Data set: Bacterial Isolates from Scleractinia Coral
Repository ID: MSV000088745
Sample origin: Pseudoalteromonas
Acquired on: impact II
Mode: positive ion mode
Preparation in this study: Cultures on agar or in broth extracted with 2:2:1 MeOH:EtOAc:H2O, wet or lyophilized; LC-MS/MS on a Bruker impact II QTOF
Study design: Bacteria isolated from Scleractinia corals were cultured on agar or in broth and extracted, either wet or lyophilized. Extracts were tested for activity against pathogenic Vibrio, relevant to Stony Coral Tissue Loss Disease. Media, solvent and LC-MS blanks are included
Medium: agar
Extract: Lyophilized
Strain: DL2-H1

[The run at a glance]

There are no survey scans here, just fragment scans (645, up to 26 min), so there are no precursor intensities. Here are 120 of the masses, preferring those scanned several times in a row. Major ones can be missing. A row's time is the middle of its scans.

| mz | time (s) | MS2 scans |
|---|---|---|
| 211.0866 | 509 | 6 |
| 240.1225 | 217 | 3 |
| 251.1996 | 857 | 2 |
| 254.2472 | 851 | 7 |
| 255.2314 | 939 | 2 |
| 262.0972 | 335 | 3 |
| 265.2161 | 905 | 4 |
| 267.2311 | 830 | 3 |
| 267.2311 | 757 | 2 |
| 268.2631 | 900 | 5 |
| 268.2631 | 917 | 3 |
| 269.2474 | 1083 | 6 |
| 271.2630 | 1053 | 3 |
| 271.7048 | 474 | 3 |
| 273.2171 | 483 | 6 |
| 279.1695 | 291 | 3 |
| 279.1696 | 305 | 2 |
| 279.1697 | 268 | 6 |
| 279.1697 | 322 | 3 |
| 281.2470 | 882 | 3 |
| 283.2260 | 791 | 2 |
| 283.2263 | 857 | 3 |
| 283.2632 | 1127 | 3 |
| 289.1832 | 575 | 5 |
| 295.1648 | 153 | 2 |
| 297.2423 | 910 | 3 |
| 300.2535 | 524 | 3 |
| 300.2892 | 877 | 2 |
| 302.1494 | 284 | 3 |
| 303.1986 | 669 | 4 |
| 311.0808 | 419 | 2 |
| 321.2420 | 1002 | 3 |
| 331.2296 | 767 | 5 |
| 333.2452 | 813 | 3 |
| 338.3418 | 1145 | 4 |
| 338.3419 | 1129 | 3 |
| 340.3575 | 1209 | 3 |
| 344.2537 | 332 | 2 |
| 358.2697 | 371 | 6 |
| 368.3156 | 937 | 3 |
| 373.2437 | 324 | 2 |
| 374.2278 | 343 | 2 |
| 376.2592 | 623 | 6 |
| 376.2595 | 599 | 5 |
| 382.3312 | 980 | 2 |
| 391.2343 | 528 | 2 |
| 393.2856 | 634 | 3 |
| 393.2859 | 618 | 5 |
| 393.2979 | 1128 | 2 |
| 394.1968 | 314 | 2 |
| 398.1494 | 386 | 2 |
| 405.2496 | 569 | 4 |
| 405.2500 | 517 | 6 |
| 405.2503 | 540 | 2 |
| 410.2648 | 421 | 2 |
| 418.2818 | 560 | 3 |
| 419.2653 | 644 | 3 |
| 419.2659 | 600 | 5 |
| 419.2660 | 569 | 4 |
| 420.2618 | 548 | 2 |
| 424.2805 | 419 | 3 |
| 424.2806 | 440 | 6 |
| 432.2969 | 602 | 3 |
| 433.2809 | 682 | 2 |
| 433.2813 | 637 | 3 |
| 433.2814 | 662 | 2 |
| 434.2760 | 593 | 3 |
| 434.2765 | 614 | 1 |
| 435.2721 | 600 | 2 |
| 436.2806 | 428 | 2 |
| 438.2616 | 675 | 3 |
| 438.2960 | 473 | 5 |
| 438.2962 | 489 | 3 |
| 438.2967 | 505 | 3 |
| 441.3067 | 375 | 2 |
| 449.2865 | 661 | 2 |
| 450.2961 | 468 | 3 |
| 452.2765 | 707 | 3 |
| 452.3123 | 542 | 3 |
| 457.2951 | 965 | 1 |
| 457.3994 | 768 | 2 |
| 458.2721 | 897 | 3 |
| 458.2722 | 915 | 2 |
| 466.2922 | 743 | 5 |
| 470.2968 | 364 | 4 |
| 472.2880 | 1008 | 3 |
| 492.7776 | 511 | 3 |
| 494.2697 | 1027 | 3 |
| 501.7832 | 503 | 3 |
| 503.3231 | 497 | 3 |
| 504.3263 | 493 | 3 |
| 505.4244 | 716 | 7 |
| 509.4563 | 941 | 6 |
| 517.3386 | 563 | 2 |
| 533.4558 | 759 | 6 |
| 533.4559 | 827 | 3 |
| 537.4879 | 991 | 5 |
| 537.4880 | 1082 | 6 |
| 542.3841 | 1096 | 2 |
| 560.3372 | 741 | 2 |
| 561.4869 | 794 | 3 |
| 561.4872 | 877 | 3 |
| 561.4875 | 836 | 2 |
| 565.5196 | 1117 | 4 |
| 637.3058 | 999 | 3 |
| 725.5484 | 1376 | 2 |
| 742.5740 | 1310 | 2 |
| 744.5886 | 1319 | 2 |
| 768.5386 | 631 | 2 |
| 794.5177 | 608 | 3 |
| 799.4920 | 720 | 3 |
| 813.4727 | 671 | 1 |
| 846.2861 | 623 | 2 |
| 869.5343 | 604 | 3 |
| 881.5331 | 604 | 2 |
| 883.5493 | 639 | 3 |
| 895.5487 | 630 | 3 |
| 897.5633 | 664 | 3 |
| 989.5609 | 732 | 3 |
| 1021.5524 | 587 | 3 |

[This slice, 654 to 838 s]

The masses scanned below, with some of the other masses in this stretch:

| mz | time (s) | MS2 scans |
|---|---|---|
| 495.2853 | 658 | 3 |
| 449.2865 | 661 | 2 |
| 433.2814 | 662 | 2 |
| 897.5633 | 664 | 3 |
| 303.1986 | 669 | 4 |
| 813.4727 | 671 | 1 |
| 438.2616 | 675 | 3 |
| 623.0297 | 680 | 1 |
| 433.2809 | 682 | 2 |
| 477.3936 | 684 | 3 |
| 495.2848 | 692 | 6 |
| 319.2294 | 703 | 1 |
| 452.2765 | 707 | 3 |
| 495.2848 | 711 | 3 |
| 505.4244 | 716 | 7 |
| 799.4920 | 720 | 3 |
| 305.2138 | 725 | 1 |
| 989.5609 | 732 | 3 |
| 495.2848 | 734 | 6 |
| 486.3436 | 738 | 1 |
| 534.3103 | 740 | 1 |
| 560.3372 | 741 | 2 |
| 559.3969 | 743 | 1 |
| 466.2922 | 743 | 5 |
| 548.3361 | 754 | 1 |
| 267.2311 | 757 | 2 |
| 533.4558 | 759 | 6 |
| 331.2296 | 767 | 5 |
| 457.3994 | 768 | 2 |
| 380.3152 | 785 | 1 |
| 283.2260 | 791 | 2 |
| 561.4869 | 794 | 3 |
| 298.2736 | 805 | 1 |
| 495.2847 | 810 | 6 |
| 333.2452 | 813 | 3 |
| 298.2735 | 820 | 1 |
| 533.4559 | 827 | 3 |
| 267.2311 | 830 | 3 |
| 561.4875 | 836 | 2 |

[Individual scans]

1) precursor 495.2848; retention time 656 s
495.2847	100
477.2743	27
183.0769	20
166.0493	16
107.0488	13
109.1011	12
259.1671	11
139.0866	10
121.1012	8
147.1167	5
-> Ion C29H39N2O5+, likely [M+H]+ of C29H38N2O5; structure open. Estimated probability 0.91.
Candidates for C29H38N2O5 [M+H]+, with the chance of each: 0.14 Ikarugamycin epoxide, CCC1C(C)CC2C3CC4C=CC(O)=C5C(=O)NC(CCCNC(=O)C=CCC4C3C3OC3C12)C5=O; 0.05 Xanthobaccin C, CCC1CC2CC3C4CC=CC(=O)NCCCC5NC(=O)C(=C5O)C(=O)C=CC4CC(=O)C3C2C1C; 0.81 other
Peaks: 495.2847 C29H39N2O5+ (precursor); 477.2743 C29H37N2O4+ (loss of H2O); 183.0769 C8H11N2O3+; 166.0493 C8H8NO3+; 147.1167 C11H15+; 139.0866 C7H11N2O+; 121.1012 C9H13+; 109.1011 C8H13+; 107.0488 C7H7O+

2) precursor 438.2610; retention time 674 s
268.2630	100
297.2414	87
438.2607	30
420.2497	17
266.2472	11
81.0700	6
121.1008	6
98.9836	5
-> [M+H]+ of LPE 15:1, C20H40NO7P (rule-based lipid annotation).
Peaks: 438.2607 C20H41NO7P+ (precursor); 420.2497 C20H39NO6P+ (loss of H2O); 297.2414 C18H33O3+; 268.2630 C17H34NO+; 266.2472 C17H32NO+; 121.1008 C9H13+; 98.9836 H4O4P+; 81.0700 C6H9+

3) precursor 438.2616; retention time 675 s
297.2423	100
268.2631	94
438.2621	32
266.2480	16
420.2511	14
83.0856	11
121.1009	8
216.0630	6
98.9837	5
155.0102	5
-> Lipid: LPE 15:1 (C20H40NO7P, [M+H]+).
Peaks: 438.2621 C20H41NO7P+ (precursor); 420.2511 C20H39NO6P+ (loss of H2O); 297.2423 C18H33O3+; 268.2631 C17H34NO+; 266.2480 C17H32NO+; 216.0630 C5H15NO6P+; 155.0102 C3H8O5P+; 121.1009 C9H13+; 98.9837 H4O4P+; 83.0856 C6H11+

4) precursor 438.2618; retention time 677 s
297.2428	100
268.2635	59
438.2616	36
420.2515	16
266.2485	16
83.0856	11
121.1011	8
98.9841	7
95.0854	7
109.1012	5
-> lysophosphatidylethanolamine; LPE 15:1; C20H40NO7P; [M+H]+.
Peaks: 438.2616 C20H41NO7P+ (precursor); 420.2515 C20H39NO6P+ (loss of H2O); 297.2428 C18H33O3+; 268.2635 C17H34NO+; 266.2485 C17H32NO+; 121.1011 C9H13+; 109.1012 C8H13+; 98.9841 H4O4P+; 95.0854 C7H11+; 83.0856 C6H11+

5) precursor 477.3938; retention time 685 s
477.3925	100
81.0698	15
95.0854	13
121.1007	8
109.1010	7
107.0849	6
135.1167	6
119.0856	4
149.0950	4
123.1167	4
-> Ion C30H53O4+, likely [M+H]+ of C30H52O4; structure open. Estimated probability 0.73.
Peaks: 477.3925 C30H53O4+ (precursor); 149.0950 C10H13O+; 135.1167 C10H15+; 123.1167 C9H15+; 121.1007 C9H13+; 119.0856 C9H11+; 109.1010 C8H13+; 107.0849 C8H11+; 95.0854 C7H11+; 81.0698 C6H9+

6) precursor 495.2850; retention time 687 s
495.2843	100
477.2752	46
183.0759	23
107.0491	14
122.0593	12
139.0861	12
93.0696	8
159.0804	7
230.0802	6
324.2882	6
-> Best ion formula, uncertain: C29H39N2O5+. Estimated probability 0.85.
Candidates, with the chance of each: 0.22 Ikarugamycin epoxide, CCC1C(C)CC2C3CC4C=CC(O)=C5C(=O)NC(CCCNC(=O)C=CCC4C3C3OC3C12)C5=O as [M+H]+; 0.13 Dihydromaltophilin, CCC1CC2CC3C4CC=CC(=O)NCCC(O)C5NC(=O)C(=C(O)C=CC4CC(O)C3C2C1C)C5=O as [M+H-H2O]+; 0.04 Capsimycin B, CCC1C(C)CC2C3CC4C=CC(=O)C5=C(O)C(CCCNC(=O)C=CCC4C3C3OC3C12)NC5=O as [M+H]+; 0.04 10-epi-xanthobaccin C, CCC1CC2CC3C4CC=CC(=O)NCCCC5NC(=O)C(=C(O)C=CC4CC(=O)C3C2C1C)C5=O as [M+H]+; 0.03 Xanthobaccin C, CCC1CC2CC3C4CC=CC(=O)NCCCC5NC(=O)C(=C5O)C(=O)C=CC4CC(=O)C3C2C1C as [M+H]+; 0.54 other
Peaks: 495.2843 C29H39N2O5+ (precursor); 477.2752 C29H37N2O4+ (loss of H2O); 230.0802 C13H12NO3+; 183.0759 C8H11N2O3+; 159.0804 C11H11O+; 139.0861 C7H11N2O+; 122.0593 C7H8NO+; 107.0491 C7H7O+; 93.0696 C7H9+

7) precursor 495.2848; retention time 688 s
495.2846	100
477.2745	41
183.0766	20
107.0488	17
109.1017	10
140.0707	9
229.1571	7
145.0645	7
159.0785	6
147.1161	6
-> Ion C29H39N2O5+, likely [M+H]+ of C29H38N2O5; structure open. Estimated probability 0.86.
Candidates for C29H38N2O5 [M+H]+, with the chance of each: 0.10 Ikarugamycin epoxide, CCC1C(C)CC2C3CC4C=CC(O)=C5C(=O)NC(CCCNC(=O)C=CCC4C3C3OC3C12)C5=O; 0.10 Xanthobaccin C, CCC1CC2CC3C4CC=CC(=O)NCCCC5NC(=O)C(=C5O)C(=O)C=CC4CC(=O)C3C2C1C; 0.80 other
Peaks: 495.2846 C29H39N2O5+ (precursor); 477.2745 C29H37N2O4+ (loss of H2O); 229.1571 C16H21O+; 183.0766 C8H11N2O3+; 147.1161 C11H15+; 145.0645 C10H9O+; 140.0707 C7H10NO2+; 109.1017 C8H13+; 107.0488 C7H7O+

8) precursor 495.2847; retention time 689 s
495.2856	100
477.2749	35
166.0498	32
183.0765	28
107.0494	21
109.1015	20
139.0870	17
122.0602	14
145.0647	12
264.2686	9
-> Ion C29H39N2O5+, likely [M+H]+ of C29H38N2O5; structure open. Estimated probability 0.93.
Candidates for C29H38N2O5 [M+H]+, with the chance of each: 0.15 Ikarugamycin epoxide, CCC1C(C)CC2C3CC4C=CC(O)=C5C(=O)NC(CCCNC(=O)C=CCC4C3C3OC3C12)C5=O; 0.05 Xanthobaccin C, CCC1CC2CC3C4CC=CC(=O)NCCCC5NC(=O)C(=C5O)C(=O)C=CC4CC(=O)C3C2C1C; 0.80 other
Peaks: 495.2856 C29H39N2O5+ (precursor); 477.2749 C29H37N2O4+ (loss of H2O); 183.0765 C8H11N2O3+; 166.0498 C8H8NO3+; 145.0647 C10H9O+; 139.0870 C7H11N2O+; 122.0602 C7H8NO+; 109.1015 C8H13+; 107.0494 C7H7O+

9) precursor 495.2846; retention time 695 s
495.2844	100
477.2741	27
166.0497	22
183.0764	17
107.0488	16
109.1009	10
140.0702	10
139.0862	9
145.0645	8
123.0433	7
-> Ion C29H39N2O5+, likely [M+H]+ of C29H38N2O5; structure open. Estimated probability 0.90.
Candidates for C29H38N2O5 [M+H]+, with the chance of each: 0.09 Ikarugamycin epoxide, CCC1C(C)CC2C3CC4C=CC(O)=C5C(=O)NC(CCCNC(=O)C=CCC4C3C3OC3C12)C5=O; 0.09 Xanthobaccin C, CCC1CC2CC3C4CC=CC(=O)NCCCC5NC(=O)C(=C5O)C(=O)C=CC4CC(=O)C3C2C1C; 0.82 other
Peaks: 495.2844 C29H39N2O5+ (precursor); 477.2741 C29H37N2O4+ (loss of H2O); 183.0764 C8H11N2O3+; 166.0497 C8H8NO3+; 145.0645 C10H9O+; 140.0702 C7H10NO2+; 139.0862 C7H11N2O+; 123.0433 C7H7O2+; 109.1009 C8H13+; 107.0488 C7H7O+

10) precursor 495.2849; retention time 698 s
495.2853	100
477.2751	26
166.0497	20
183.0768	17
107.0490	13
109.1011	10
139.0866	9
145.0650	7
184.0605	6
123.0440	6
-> Ion C29H39N2O5+, likely [M+H]+ of C29H38N2O5; structure open. Estimated probability 0.91.
Candidates for C29H38N2O5 [M+H]+, with the chance of each: 0.14 Ikarugamycin epoxide, CCC1C(C)CC2C3CC4C=CC(O)=C5C(=O)NC(CCCNC(=O)C=CCC4C3C3OC3C12)C5=O; 0.05 Xanthobaccin C, CCC1CC2CC3C4CC=CC(=O)NCCCC5NC(=O)C(=C5O)C(=O)C=CC4CC(=O)C3C2C1C; 0.81 other
Peaks: 495.2853 C29H39N2O5+ (precursor); 477.2751 C29H37N2O4+ (loss of H2O); 184.0605 C8H10NO4+; 183.0768 C8H11N2O3+; 166.0497 C8H8NO3+; 145.0650 C10H9O+; 139.0866 C7H11N2O+; 123.0440 C7H7O2+; 109.1011 C8H13+; 107.0490 C7H7O+

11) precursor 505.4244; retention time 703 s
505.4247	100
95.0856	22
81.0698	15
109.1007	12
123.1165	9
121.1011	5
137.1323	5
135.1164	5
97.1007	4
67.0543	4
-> Ion formula C32H57O4+; adduct and structure open. Estimated probability 0.95.
Peaks: 505.4247 C32H57O4+ (precursor); 137.1323 C10H17+; 135.1164 C10H15+; 123.1165 C9H15+; 121.1011 C9H13+; 109.1007 C8H13+; 97.1007 C7H13+; 95.0856 C7H11+; 81.0698 C6H9+; 67.0543 C5H7+

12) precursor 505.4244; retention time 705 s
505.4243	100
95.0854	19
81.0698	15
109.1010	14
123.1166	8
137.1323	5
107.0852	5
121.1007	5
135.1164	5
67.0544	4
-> Ion formula C32H57O4+; adduct and structure open. Estimated probability 0.99.
Peaks: 505.4243 C32H57O4+ (precursor); 137.1323 C10H17+; 135.1164 C10H15+; 123.1166 C9H15+; 121.1007 C9H13+; 109.1010 C8H13+; 107.0852 C8H11+; 95.0854 C7H11+; 81.0698 C6H9+; 67.0544 C5H7+

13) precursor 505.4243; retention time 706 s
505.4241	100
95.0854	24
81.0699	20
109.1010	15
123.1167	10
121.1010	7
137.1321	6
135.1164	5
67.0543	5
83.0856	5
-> Ion formula C32H57O4+; adduct and structure open. Estimated probability 0.99.
Peaks: 505.4241 C32H57O4+ (precursor); 137.1321 C10H17+; 135.1164 C10H15+; 123.1167 C9H15+; 121.1010 C9H13+; 109.1010 C8H13+; 95.0854 C7H11+; 83.0856 C6H11+; 81.0699 C6H9+; 67.0543 C5H7+

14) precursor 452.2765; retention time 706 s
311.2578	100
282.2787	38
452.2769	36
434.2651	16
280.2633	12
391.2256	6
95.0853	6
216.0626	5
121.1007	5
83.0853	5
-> Level 3: LPE 16:1 | C21H42NO7P | [M+H]+.
Peaks: 452.2769 C21H43NO7P+ (precursor); 434.2651 C21H41NO6P+ (loss of H2O); 391.2256 C19H36O6P+ (loss of C2H7NO); 311.2578 C19H35O3+; 282.2787 C18H36NO+; 280.2633 C18H34NO+; 216.0626 C5H15NO6P+; 121.1007 C9H13+; 95.0853 C7H11+; 83.0853 C6H11+

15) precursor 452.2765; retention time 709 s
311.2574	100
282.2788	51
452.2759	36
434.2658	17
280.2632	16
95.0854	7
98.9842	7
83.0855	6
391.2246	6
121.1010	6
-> lysophosphatidylethanolamine; LPE 16:1; C21H42NO7P; [M+H]+.
Peaks: 452.2759 C21H43NO7P+ (precursor); 434.2658 C21H41NO6P+ (loss of H2O); 391.2246 C19H36O6P+ (loss of C2H7NO); 311.2574 C19H35O3+; 282.2788 C18H36NO+; 280.2632 C18H34NO+; 121.1010 C9H13+; 98.9842 H4O4P+; 95.0854 C7H11+; 83.0855 C6H11+

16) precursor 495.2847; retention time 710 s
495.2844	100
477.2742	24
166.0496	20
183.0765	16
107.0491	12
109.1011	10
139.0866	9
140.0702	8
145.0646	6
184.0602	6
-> Ion C29H39N2O5+, likely [M+H]+ of C29H38N2O5; structure open. Estimated probability 0.94.
Candidates for C29H38N2O5 [M+H]+, with the chance of each: 0.17 Ikarugamycin epoxide, CCC1C(C)CC2C3CC4C=CC(O)=C5C(=O)NC(CCCNC(=O)C=CCC4C3C3OC3C12)C5=O; 0.04 Xanthobaccin C, CCC1CC2CC3C4CC=CC(=O)NCCCC5NC(=O)C(=C5O)C(=O)C=CC4CC(=O)C3C2C1C; 0.79 other
Peaks: 495.2844 C29H39N2O5+ (precursor); 477.2742 C29H37N2O4+ (loss of H2O); 184.0602 C8H10NO4+; 183.0765 C8H11N2O3+; 166.0496 C8H8NO3+; 145.0646 C10H9O+; 140.0702 C7H10NO2+; 139.0866 C7H11N2O+; 109.1011 C8H13+; 107.0491 C7H7O+

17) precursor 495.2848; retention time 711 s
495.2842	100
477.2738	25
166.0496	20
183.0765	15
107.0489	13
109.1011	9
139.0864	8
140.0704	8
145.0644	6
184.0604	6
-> Ion C29H39N2O5+, likely [M+H]+ of C29H38N2O5; structure open. Estimated probability 0.94.
Candidates for C29H38N2O5 [M+H]+, with the chance of each: 0.17 Ikarugamycin epoxide, CCC1C(C)CC2C3CC4C=CC(O)=C5C(=O)NC(CCCNC(=O)C=CCC4C3C3OC3C12)C5=O; 0.04 Xanthobaccin C, CCC1CC2CC3C4CC=CC(=O)NCCCC5NC(=O)C(=C5O)C(=O)C=CC4CC(=O)C3C2C1C; 0.79 other
Peaks: 495.2842 C29H39N2O5+ (precursor); 477.2738 C29H37N2O4+ (loss of H2O); 184.0604 C8H10NO4+; 183.0765 C8H11N2O3+; 166.0496 C8H8NO3+; 145.0644 C10H9O+; 140.0704 C7H10NO2+; 139.0864 C7H11N2O+; 109.1011 C8H13+; 107.0489 C7H7O+

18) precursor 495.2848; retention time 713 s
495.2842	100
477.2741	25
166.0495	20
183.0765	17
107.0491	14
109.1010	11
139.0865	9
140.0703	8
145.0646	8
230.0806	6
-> Ion C29H39N2O5+, likely [M+H]+ of C29H38N2O5; structure open. Estimated probability 0.94.
Candidates for C29H38N2O5 [M+H]+, with the chance of each: 0.17 Ikarugamycin epoxide, CCC1C(C)CC2C3CC4C=CC(O)=C5C(=O)NC(CCCNC(=O)C=CCC4C3C3OC3C12)C5=O; 0.04 Xanthobaccin C, CCC1CC2CC3C4CC=CC(=O)NCCCC5NC(=O)C(=C5O)C(=O)C=CC4CC(=O)C3C2C1C; 0.79 other
Peaks: 495.2842 C29H39N2O5+ (precursor); 477.2741 C29H37N2O4+ (loss of H2O); 230.0806 C13H12NO3+; 183.0765 C8H11N2O3+; 166.0495 C8H8NO3+; 145.0646 C10H9O+; 140.0703 C7H10NO2+; 139.0865 C7H11N2O+; 109.1010 C8H13+; 107.0491 C7H7O+

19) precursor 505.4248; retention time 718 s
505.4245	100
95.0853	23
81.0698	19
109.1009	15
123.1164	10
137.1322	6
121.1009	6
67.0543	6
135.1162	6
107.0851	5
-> Ion formula C32H57O4+; adduct and structure open. Estimated probability 0.99.
Peaks: 505.4245 C32H57O4+ (precursor); 137.1322 C10H17+; 135.1162 C10H15+; 123.1164 C9H15+; 121.1009 C9H13+; 109.1009 C8H13+; 107.0851 C8H11+; 95.0853 C7H11+; 81.0698 C6H9+; 67.0543 C5H7+

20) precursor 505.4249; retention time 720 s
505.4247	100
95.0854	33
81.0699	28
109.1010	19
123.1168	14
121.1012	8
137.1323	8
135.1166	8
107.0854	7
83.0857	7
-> Ion formula C32H57O4+; adduct and structure open. Estimated probability 0.99.
Peaks: 505.4247 C32H57O4+ (precursor); 137.1323 C10H17+; 135.1166 C10H15+; 123.1168 C9H15+; 121.1012 C9H13+; 109.1010 C8H13+; 107.0854 C8H11+; 95.0854 C7H11+; 83.0857 C6H11+; 81.0699 C6H9+

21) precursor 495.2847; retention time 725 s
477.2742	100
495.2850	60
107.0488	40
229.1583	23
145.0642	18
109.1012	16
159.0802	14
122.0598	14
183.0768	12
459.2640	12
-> Ion C29H39N2O5+, likely [M+H]+ of C29H38N2O5; structure open. Estimated probability 0.89.
Candidates for C29H38N2O5 [M+H]+, with the chance of each: 0.14 Ikarugamycin epoxide, CCC1C(C)CC2C3CC4C=CC(O)=C5C(=O)NC(CCCNC(=O)C=CCC4C3C3OC3C12)C5=O; 0.05 Xanthobaccin C, CCC1CC2CC3C4CC=CC(=O)NCCCC5NC(=O)C(=C5O)C(=O)C=CC4CC(=O)C3C2C1C; 0.81 other
Peaks: 495.2850 C29H39N2O5+ (precursor); 477.2742 C29H37N2O4+ (loss of H2O); 459.2640 C29H35N2O3+ (loss of 2 H2O); 229.1583 C16H21O+; 183.0768 C8H11N2O3+; 159.0802 C11H11O+; 145.0642 C10H9O+; 122.0598 C7H8NO+; 109.1012 C8H13+; 107.0488 C7H7O+

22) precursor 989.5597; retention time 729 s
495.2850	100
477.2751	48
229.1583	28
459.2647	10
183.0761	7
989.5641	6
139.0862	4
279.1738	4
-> Best ion formula, uncertain: C58H77N4O10+. Estimated probability 0.66.
Peaks: 989.5641 C58H77N4O10+ (precursor); 495.2850 C29H39N2O5+; 477.2751 C29H37N2O4+; 279.1738 C20H23O+; 229.1583 C16H21O+; 183.0761 C8H11N2O3+; 139.0862 C7H11N2O+

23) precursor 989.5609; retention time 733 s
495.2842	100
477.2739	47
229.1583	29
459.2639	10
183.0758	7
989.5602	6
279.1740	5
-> Best ion formula, uncertain: C58H77N4O10+. Estimated probability 0.66.
Peaks: 989.5602 C58H77N4O10+ (precursor); 477.2739 C29H37N2O4+; 279.1740 C20H23O+; 229.1583 C16H21O+; 183.0758 C8H11N2O3+

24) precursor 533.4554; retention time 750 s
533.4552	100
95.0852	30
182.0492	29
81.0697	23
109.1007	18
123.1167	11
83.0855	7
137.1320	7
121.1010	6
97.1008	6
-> Best ion formula, uncertain: C34H61O4+. Estimated probability 0.61.
Peaks: 533.4552 C34H61O4+ (precursor); 137.1320 C10H17+; 123.1167 C9H15+; 121.1010 C9H13+; 109.1007 C8H13+; 97.1008 C7H13+; 95.0852 C7H11+; 83.0855 C6H11+; 81.0697 C6H9+

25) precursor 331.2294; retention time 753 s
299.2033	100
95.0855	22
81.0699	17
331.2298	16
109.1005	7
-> Losses from the precursor: CH4O to 299.2033. Small ions: 109.1005 C8H13+, 95.0855 C7H11+, 81.0699 C6H9+. Ranked ion formulas (unconfirmed): C18H35O3S+, score 0.30. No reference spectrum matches.

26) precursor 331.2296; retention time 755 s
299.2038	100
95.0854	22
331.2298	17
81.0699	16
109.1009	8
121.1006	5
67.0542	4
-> Losses from the precursor: CH4O to 299.2038. Small ions: 109.1009 C8H13+, 95.0854 C7H11+, 81.0699 C6H9+. Ranked ion formulas (unconfirmed): C18H35O3S+, score 0.50. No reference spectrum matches.

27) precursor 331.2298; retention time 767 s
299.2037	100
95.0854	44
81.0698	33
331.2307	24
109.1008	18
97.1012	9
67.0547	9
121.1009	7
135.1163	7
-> Losses from the precursor: CH4O to 299.2037. Small ions: 121.1009 C9H13+, 109.1008 C8H13+, 97.1012 C7H13+, 95.0854 C7H11+, 81.0698 C6H9+, 67.0547 C5H7+. Ranked ion formulas (unconfirmed): C18H35O3S+, score 0.49. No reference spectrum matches.

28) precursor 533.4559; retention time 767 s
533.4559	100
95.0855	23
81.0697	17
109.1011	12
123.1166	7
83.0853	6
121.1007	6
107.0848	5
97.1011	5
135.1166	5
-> Best ion formula, uncertain: C34H61O4+. Estimated probability 0.61.
Peaks: 533.4559 C34H61O4+ (precursor); 135.1166 C10H15+; 123.1166 C9H15+; 121.1007 C9H13+; 109.1011 C8H13+; 107.0848 C8H11+; 97.1011 C7H13+; 95.0855 C7H11+; 83.0853 C6H11+; 81.0697 C6H9+

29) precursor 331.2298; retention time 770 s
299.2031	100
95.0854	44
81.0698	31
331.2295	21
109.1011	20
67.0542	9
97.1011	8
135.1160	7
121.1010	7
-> Losses from the precursor: CH4O to 299.2031. Ranked ion formulas (unconfirmed): C18H35O3S+, score 0.60. Under C18H35O3S+: fragments: 299.2031 C17H31O2S+, 135.1160 C10H15+, 121.1010 C9H13+, 109.1011 C8H13+, 97.1011 C7H13+, 95.0854 C7H11+, 81.0698 C6H9+, 67.0542 C5H7+. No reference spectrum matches.

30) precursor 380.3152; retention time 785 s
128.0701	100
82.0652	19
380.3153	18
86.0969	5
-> Ion C23H42NO3+, likely [M+H]+ of C23H41NO3; structure open. Estimated probability 0.91.
Peaks: 380.3153 C23H42NO3+ (precursor); 128.0701 C6H10NO2+; 86.0969 C5H12N+; 82.0652 C5H8N+

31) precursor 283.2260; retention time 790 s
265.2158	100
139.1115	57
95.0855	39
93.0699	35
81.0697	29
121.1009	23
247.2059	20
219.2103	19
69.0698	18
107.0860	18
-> Ion formula C17H31O3+; adduct and structure open. Estimated probability 0.99.
Peaks: 265.2158 C17H29O2+ (loss of H2O); 247.2059 C17H27O+ (loss of 2 H2O); 219.2103 C16H27+ (loss of CH2O2 + H2O); 139.1115 C9H15O+; 121.1009 C9H13+; 107.0860 C8H11+; 95.0855 C7H11+; 93.0699 C7H9+; 81.0697 C6H9+; 69.0698 C5H9+

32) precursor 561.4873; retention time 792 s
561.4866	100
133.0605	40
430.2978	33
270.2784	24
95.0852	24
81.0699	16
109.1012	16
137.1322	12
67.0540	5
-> Small ions: 137.1322 C10H17+, 109.1012 C8H13+, 95.0852 C7H11+, 81.0699 C6H9+, 67.0540 C5H7+. No confident formula. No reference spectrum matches.

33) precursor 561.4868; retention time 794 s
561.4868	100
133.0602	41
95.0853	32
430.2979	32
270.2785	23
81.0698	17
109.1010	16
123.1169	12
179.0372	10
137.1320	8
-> Best ion formula, uncertain: C36H65O4+. The call may need more than this one scan.

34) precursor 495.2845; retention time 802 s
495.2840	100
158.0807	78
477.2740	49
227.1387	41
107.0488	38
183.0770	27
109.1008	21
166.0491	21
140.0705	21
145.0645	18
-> Ion C29H39N2O5+, likely [M+H]+ of C29H38N2O5; structure open. Estimated probability 0.95.
Candidates for C29H38N2O5 [M+H]+, with the chance of each: 0.13 Ikarugamycin epoxide, CCC1C(C)CC2C3CC4C=CC(O)=C5C(=O)NC(CCCNC(=O)C=CCC4C3C3OC3C12)C5=O; 0.07 Xanthobaccin C, CCC1CC2CC3C4CC=CC(=O)NCCCC5NC(=O)C(=C5O)C(=O)C=CC4CC(=O)C3C2C1C; 0.80 other
Peaks: 495.2840 C29H39N2O5+ (precursor); 477.2740 C29H37N2O4+ (loss of H2O); 227.1387 C11H19N2O3+; 183.0770 C8H11N2O3+; 166.0491 C8H8NO3+; 158.0807 C7H12NO3+; 145.0645 C10H9O+; 140.0705 C7H10NO2+; 109.1008 C8H13+; 107.0488 C7H7O+

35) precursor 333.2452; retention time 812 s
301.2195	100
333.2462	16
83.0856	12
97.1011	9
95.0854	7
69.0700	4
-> Losses from the precursor: CH4O to 301.2195. Ranked ion formulas (unconfirmed): C18H37O3S+, score 0.80. Top candidate: [M+H]+ of C18H36O3S. Under C18H37O3S+: fragments: 301.2195 C17H33O2S+, 97.1011 C7H13+, 95.0854 C7H11+, 83.0856 C6H11+, 69.0700 C5H9+. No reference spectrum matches.

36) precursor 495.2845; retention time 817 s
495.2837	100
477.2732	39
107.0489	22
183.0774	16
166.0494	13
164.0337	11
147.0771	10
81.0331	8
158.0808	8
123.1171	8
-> Ion C29H39N2O5+, likely [M+H]+ of C29H38N2O5; structure open. Estimated probability 0.79.
Candidates for C29H38N2O5 [M+H]+, with the chance of each: 0.09 Ikarugamycin epoxide, CCC1C(C)CC2C3CC4C=CC(O)=C5C(=O)NC(CCCNC(=O)C=CCC4C3C3OC3C12)C5=O; 0.09 Xanthobaccin C, CCC1CC2CC3C4CC=CC(=O)NCCCC5NC(=O)C(=C5O)C(=O)C=CC4CC(=O)C3C2C1C; 0.82 other
Peaks: 495.2837 C29H39N2O5+ (precursor); 477.2732 C29H37N2O4+ (loss of H2O); 183.0774 C8H11N2O3+; 166.0494 C8H8NO3+; 164.0337 C8H6NO3+; 158.0808 C7H12NO3+; 147.0771 C5H11N2O3+; 123.1171 C9H15+; 107.0489 C7H7O+; 81.0331 C5H5O+

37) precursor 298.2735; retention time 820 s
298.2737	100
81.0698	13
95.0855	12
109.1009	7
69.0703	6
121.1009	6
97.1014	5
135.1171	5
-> Ion formula C18H36NO2+; adduct and structure open. Estimated probability 0.99.
Peaks: 298.2737 C18H36NO2+ (precursor); 135.1171 C10H15+; 121.1009 C9H13+; 109.1009 C8H13+; 97.1014 C7H13+; 95.0855 C7H11+; 81.0698 C6H9+; 69.0703 C5H9+

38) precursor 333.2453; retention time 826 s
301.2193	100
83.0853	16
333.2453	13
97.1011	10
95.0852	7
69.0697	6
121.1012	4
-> Losses from the precursor: CH4O to 301.2193. Ranked ion formulas (unconfirmed): C18H37O3S+, score 0.82. Top candidate: [M+H]+ of C18H36O3S. Under C18H37O3S+: assigned ions: 301.2193 C17H33O2S+, 121.1012 C9H13+, 97.1011 C7H13+, 95.0852 C7H11+, 83.0853 C6H11+, 69.0697 C5H9+. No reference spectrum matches.

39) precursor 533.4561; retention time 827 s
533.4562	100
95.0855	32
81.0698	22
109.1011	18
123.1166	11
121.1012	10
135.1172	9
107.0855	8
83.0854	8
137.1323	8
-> Best ion formula, uncertain: C34H61O4+. Estimated probability 0.58.
Peaks: 533.4562 C34H61O4+ (precursor); 137.1323 C10H17+; 135.1172 C10H15+; 123.1166 C9H15+; 121.1012 C9H13+; 109.1011 C8H13+; 107.0855 C8H11+; 95.0855 C7H11+; 83.0854 C6H11+; 81.0698 C6H9+

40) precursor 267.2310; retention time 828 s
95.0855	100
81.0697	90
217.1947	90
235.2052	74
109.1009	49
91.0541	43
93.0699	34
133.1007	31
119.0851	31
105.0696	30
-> Ion formula C17H31O2+; adduct and structure open. Estimated probability 1.00.
Peaks: 235.2052 C16H27O+ (loss of CH4O); 217.1947 C16H25+; 133.1007 C10H13+; 119.0851 C9H11+; 109.1009 C8H13+; 105.0696 C8H9+; 95.0855 C7H11+; 93.0699 C7H9+; 91.0541 C7H7+; 81.0697 C6H9+

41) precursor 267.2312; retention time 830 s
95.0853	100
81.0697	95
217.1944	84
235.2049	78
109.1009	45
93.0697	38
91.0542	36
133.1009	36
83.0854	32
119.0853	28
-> Ion formula C17H31O2+; adduct and structure open. Estimated probability 1.00.
Peaks: 235.2049 C16H27O+ (loss of CH4O); 217.1944 C16H25+; 133.1009 C10H13+; 119.0853 C9H11+; 109.1009 C8H13+; 95.0853 C7H11+; 93.0697 C7H9+; 91.0542 C7H7+; 83.0854 C6H11+; 81.0697 C6H9+

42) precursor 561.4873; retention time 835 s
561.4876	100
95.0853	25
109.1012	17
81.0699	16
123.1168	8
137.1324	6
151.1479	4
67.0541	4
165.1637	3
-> Ion formula C36H65O4+; adduct and structure open. Estimated probability 1.00.
Peaks: 561.4876 C36H65O4+ (precursor); 165.1637 C12H21+; 151.1479 C11H19+; 137.1324 C10H17+; 123.1168 C9H15+; 109.1012 C8H13+; 95.0853 C7H11+; 81.0699 C6H9+; 67.0541 C5H7+

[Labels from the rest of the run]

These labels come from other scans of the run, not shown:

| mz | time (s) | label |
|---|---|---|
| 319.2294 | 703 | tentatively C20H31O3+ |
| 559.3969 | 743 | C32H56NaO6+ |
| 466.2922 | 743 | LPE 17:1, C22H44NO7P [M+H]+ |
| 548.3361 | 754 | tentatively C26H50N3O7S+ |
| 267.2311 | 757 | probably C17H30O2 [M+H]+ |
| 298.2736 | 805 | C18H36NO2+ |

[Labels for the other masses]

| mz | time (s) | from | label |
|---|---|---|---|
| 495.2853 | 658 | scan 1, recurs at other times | probably C29H38N2O5 [M+H]+ (perhaps background, or a peak's tail) |
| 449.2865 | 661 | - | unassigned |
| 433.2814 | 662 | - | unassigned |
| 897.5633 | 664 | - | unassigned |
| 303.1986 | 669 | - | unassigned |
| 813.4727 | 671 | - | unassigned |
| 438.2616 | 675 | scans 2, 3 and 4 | LPE 15:1, C20H40NO7P [M+H]+ |
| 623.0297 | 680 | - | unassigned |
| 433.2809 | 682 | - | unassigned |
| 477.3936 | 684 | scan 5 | probably C30H52O4 [M+H]+ |
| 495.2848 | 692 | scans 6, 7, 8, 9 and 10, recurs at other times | probably C29H38N2O5 [M+H]+ (perhaps background, or a peak's tail) |
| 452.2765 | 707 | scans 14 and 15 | LPE 16:1, C21H42NO7P [M+H]+ |
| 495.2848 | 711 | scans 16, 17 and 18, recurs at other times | probably C29H38N2O5 [M+H]+ (perhaps background, or a peak's tail) |
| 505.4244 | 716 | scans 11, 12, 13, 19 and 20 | C32H57O4+ |
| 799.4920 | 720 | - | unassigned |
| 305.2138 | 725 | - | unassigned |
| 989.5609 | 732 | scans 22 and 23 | tentatively C58H77N4O10+ |
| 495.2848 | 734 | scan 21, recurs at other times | probably C29H38N2O5 [M+H]+ (perhaps background, or a peak's tail) |
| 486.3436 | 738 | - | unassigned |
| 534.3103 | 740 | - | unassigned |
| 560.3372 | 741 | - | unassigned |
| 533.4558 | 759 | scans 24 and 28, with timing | probably [2M+H]+ of the molecule that gives 267.2311 (C17H30O2) |
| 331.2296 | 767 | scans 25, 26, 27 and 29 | unassigned |
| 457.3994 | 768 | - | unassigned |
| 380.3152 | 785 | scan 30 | probably C23H41NO3 [M+H]+ |
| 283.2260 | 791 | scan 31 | C17H31O3+ |
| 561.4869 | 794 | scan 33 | tentatively C36H65O4+ |
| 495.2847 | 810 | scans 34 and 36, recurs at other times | probably C29H38N2O5 [M+H]+ (perhaps background, or a peak's tail) |
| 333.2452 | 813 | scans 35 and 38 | unassigned |
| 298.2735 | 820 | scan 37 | C18H36NO2+ |
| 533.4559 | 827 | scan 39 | tentatively C34H61O4+ |
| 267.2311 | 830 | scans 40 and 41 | C17H31O2+ |
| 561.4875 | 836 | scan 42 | C36H65O4+ |

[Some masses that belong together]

- At 757 s, 2 masses probably come from one molecule, C17H30O2: 267.2311 [M+H]+ and 533.4558 [2M+H]+.